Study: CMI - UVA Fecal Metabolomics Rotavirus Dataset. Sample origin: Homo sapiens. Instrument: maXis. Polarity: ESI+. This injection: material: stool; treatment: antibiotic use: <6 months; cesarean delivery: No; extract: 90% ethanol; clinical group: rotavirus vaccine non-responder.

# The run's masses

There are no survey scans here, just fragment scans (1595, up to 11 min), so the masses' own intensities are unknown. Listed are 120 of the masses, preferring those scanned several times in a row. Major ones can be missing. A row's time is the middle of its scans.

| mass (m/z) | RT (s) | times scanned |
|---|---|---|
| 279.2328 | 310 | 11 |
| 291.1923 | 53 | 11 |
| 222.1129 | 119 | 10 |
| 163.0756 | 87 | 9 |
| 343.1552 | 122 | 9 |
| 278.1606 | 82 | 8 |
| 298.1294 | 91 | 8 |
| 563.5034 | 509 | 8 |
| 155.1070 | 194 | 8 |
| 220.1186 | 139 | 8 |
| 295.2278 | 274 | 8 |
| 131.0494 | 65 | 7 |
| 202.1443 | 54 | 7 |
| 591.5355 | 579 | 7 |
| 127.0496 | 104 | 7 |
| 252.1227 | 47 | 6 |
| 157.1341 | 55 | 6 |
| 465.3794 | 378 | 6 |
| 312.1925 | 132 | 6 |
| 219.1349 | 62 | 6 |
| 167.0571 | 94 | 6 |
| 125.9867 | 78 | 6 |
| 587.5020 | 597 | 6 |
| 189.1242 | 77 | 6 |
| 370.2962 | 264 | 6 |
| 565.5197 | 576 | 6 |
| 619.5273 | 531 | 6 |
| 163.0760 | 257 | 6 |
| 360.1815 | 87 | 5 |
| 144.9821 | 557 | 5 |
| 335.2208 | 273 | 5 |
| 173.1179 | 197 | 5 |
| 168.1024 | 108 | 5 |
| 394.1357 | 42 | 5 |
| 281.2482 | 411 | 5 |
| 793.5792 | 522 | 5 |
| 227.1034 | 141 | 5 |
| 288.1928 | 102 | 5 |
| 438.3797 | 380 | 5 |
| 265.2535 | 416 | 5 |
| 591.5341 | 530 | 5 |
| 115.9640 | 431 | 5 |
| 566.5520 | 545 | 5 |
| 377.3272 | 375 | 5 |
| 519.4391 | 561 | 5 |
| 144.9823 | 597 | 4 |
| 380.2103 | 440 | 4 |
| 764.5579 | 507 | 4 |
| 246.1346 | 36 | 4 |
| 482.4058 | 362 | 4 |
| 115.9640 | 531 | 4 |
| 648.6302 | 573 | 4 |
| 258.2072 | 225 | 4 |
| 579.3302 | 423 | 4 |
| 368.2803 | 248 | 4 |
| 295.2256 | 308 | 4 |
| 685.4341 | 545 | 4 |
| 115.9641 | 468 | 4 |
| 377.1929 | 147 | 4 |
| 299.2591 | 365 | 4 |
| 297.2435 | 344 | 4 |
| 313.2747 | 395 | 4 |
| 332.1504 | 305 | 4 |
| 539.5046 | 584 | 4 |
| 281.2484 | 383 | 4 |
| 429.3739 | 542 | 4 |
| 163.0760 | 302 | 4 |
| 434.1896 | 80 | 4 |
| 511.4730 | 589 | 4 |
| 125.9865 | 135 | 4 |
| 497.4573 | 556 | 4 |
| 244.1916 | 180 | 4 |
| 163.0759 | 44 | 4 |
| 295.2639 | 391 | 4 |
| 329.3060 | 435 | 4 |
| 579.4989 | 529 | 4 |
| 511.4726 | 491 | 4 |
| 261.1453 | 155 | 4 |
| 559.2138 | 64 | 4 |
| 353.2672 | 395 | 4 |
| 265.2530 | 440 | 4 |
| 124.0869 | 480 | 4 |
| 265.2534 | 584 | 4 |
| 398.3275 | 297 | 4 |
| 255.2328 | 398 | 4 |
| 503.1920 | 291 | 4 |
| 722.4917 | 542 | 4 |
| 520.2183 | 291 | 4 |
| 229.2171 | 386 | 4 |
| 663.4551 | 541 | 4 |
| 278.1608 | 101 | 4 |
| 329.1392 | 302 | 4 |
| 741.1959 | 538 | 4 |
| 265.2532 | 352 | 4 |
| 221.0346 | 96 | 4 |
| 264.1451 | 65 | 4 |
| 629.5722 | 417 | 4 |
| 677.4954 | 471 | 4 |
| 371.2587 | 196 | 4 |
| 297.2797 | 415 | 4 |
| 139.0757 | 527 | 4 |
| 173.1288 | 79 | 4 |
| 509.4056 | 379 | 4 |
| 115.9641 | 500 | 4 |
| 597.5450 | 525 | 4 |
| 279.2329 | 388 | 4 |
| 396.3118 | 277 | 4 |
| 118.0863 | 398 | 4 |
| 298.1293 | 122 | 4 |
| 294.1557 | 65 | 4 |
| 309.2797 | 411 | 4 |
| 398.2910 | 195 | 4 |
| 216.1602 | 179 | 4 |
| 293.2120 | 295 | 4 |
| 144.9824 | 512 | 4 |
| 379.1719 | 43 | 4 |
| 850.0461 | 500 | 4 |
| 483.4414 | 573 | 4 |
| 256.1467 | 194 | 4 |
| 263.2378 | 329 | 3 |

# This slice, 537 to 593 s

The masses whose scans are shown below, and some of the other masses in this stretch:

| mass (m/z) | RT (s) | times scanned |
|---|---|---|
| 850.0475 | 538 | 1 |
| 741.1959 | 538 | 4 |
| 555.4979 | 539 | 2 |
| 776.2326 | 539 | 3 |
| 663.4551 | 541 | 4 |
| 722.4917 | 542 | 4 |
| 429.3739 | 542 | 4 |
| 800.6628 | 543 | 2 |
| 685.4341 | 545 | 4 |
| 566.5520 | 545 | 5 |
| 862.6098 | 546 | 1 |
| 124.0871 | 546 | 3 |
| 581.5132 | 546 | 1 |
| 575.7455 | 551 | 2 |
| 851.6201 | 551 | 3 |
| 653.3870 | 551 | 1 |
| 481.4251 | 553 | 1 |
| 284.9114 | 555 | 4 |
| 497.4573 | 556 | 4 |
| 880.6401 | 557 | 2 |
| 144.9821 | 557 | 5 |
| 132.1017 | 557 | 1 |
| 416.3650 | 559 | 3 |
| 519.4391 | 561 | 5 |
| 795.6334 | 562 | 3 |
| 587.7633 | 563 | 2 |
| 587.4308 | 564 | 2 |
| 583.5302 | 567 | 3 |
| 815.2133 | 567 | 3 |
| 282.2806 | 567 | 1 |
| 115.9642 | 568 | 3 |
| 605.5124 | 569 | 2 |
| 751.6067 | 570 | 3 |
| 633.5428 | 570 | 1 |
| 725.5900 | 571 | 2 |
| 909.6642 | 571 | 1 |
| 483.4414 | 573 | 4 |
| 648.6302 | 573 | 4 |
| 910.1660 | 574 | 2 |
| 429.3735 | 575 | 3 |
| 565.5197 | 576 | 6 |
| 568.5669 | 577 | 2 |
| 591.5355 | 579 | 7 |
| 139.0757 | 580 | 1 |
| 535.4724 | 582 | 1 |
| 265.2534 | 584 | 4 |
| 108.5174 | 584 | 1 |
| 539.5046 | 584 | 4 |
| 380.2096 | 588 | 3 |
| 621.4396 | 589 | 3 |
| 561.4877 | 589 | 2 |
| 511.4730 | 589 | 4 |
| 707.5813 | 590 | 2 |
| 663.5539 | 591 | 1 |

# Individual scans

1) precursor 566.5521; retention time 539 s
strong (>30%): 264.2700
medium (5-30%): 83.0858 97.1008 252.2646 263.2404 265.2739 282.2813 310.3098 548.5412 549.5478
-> The fragments point to ceramide: Cer 18:1;O2/18:0, C36H71NO3, [M+H]+.

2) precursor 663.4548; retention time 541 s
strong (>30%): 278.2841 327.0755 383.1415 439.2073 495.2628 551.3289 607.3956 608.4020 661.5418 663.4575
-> Ion formula C42H64O4P+; adduct and structure open. A better scan would help confirm this.

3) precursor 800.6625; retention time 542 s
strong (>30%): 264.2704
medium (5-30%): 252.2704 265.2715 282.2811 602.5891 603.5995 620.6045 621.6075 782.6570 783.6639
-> Ion formula C46H90NO9+; adduct and structure open. A better scan would help confirm this.

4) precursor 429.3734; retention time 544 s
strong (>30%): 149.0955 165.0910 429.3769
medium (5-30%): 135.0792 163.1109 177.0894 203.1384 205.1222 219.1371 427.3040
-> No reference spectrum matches. Formula: undetermined.

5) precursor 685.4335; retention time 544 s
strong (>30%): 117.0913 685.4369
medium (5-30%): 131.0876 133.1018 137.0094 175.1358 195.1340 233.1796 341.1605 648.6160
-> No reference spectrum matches. Formula: undetermined. Small ions: 133.1018 C10H13+, 117.0913 C6H13O2+.

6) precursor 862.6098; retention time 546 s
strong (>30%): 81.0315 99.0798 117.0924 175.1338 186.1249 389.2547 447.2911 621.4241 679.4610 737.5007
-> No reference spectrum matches. Formula: undetermined.

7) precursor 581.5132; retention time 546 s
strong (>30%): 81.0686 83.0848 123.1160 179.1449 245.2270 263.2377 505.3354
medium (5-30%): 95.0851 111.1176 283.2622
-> Tentative composition C36H69O5+.

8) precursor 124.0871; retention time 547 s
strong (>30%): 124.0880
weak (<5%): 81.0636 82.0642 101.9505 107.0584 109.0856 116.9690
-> Ion C6H10N3+, likely [M+H]+ of C6H9N3; structure open.

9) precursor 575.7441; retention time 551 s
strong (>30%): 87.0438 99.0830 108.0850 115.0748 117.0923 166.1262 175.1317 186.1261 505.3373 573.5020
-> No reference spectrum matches. Formula: undetermined. Small ions: 87.0438 C4H7O2+.

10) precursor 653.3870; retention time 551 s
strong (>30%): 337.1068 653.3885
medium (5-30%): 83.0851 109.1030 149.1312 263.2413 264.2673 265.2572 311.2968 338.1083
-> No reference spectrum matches. Formula: undetermined. Small ions: 83.0851 C6H11+.

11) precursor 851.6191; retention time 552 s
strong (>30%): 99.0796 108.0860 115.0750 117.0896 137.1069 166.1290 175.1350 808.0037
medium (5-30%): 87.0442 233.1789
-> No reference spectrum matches. Formula: undetermined. Small ions: 137.1069 C8H13N2+, 87.0442 C4H7O2+.

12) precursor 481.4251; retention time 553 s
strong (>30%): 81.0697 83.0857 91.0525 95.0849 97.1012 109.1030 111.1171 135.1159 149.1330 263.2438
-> Ion formula C30H57O4+; adduct and structure open. A better scan would help confirm this.

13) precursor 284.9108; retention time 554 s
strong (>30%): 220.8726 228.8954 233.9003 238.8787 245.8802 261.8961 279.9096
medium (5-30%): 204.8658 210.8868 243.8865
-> Reads as inorganic or metal-containing ion. Confidence 0.65.

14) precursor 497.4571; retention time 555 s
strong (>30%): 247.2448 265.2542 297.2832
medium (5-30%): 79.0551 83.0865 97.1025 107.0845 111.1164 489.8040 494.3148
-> Tentative composition C31H61O4+. Some main peaks are unassigned, so the spectrum may be mixed.

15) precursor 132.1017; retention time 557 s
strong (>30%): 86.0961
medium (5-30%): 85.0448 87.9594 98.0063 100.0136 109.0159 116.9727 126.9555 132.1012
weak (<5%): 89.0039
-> Ion C6H14NO2+, likely [M+H]+ of C6H13NO2; structure open. A better scan would help confirm this. Confidence 0.92.
Chance of each structure for C6H13NO2 [M+H]+: Leucine, CC(C)CC(N)C(=O)O 0.20 | Isoleucine, CCC(C)C(N)C(=O)O 0.07 | not listed 0.73

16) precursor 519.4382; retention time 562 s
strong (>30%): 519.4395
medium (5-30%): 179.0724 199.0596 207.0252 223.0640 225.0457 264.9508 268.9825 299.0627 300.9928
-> Tentative composition C31H60NaO4+. Another ion of the same compound would help confirm this.

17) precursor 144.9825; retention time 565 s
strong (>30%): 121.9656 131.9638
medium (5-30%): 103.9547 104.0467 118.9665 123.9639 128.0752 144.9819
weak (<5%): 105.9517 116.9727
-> Reads as inorganic or metal-containing ion. Confidence 0.80.

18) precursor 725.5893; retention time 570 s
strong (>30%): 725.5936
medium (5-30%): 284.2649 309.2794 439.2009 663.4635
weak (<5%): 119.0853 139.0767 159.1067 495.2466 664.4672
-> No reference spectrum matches. Formula: undetermined. Small ions: 119.0853 C9H11+.

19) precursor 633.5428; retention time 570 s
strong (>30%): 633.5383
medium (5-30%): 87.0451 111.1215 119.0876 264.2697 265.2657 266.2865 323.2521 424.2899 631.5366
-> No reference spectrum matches. Formula: undetermined.

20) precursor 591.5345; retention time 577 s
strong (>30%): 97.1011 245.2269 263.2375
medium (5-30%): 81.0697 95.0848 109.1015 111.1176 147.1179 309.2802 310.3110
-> Tentative composition C38H71O4+. Confidence 0.81.

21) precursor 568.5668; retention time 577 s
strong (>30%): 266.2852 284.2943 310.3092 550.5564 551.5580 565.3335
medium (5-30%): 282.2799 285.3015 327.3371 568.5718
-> A weak lead: Cer 36:0;O2, C36H73NO3, [M+H]+.

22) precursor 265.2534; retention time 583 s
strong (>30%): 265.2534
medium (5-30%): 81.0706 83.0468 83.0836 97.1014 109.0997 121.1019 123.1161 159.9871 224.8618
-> Ion formula C18H33O+; adduct and structure open.

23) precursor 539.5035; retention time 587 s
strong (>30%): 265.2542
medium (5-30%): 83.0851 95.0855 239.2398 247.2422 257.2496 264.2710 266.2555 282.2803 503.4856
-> Ion formula C34H67O4+; adduct and structure open.

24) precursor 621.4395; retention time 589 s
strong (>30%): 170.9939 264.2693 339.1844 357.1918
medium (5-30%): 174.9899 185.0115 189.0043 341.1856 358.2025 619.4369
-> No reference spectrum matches. Formula: undetermined.

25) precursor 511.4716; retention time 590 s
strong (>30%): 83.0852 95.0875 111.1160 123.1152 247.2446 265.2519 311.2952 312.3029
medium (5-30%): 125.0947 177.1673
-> Tentative composition C32H63O4+. A better scan would help confirm this.

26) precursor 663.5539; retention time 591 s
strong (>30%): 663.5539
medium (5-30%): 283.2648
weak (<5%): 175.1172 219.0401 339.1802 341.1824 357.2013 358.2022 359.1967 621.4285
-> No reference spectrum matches. Formula: undetermined.

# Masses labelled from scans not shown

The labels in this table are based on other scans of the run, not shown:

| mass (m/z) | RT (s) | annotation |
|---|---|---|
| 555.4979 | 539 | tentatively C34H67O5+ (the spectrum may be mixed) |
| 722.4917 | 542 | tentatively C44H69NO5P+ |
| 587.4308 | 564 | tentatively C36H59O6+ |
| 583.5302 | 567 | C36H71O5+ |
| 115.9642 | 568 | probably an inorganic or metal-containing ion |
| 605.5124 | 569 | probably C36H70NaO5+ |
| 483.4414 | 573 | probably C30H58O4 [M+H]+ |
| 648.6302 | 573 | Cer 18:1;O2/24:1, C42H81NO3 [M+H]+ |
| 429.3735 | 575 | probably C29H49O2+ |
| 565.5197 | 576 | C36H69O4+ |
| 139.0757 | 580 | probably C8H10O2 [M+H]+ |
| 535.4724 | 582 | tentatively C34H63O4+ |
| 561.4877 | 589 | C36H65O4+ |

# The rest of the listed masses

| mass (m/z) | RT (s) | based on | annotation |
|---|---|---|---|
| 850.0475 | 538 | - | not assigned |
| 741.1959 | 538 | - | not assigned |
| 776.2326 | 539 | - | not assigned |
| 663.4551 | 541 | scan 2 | probably C42H64O4P+ |
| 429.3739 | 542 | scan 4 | not assigned |
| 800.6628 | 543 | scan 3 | probably C46H90NO9+ |
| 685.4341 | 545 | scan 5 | not assigned |
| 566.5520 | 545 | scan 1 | Cer 18:1;O2/18:0, C36H71NO3 [M+H]+ |
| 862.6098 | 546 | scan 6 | not assigned |
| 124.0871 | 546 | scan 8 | probably C6H9N3 [M+H]+ |
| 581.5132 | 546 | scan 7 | tentatively C36H69O5+ |
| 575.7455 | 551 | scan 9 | not assigned |
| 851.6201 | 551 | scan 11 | not assigned |
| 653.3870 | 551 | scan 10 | not assigned |
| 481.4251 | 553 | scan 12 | probably C30H57O4+ |
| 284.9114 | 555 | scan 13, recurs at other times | probably an inorganic or metal-containing ion (perhaps background, or a peak's tail) |
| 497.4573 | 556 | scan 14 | tentatively C31H61O4+ (the spectrum may be mixed) |
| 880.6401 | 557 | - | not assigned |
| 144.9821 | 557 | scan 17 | probably an inorganic or metal-containing ion |
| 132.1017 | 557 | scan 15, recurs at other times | probably C6H13NO2 [M+H]+ (perhaps background, or a peak's tail) |
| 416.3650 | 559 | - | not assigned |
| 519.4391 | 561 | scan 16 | tentatively C31H60NaO4+ |
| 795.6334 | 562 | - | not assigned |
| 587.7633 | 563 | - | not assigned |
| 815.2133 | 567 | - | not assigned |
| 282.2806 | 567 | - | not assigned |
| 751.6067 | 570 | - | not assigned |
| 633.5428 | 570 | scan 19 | not assigned |
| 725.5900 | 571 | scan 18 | not assigned |
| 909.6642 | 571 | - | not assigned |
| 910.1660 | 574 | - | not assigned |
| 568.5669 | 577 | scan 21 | tentatively Cer 36:0;O2, C36H73NO3 [M+H]+ |
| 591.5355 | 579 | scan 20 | tentatively C38H71O4+ |
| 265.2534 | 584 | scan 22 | probably C18H33O+ |
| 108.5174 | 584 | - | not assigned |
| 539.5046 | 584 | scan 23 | probably C34H67O4+ |
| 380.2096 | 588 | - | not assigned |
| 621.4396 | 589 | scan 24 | not assigned |
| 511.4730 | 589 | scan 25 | tentatively C32H63O4+ |
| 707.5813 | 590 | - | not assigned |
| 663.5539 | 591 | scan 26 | not assigned |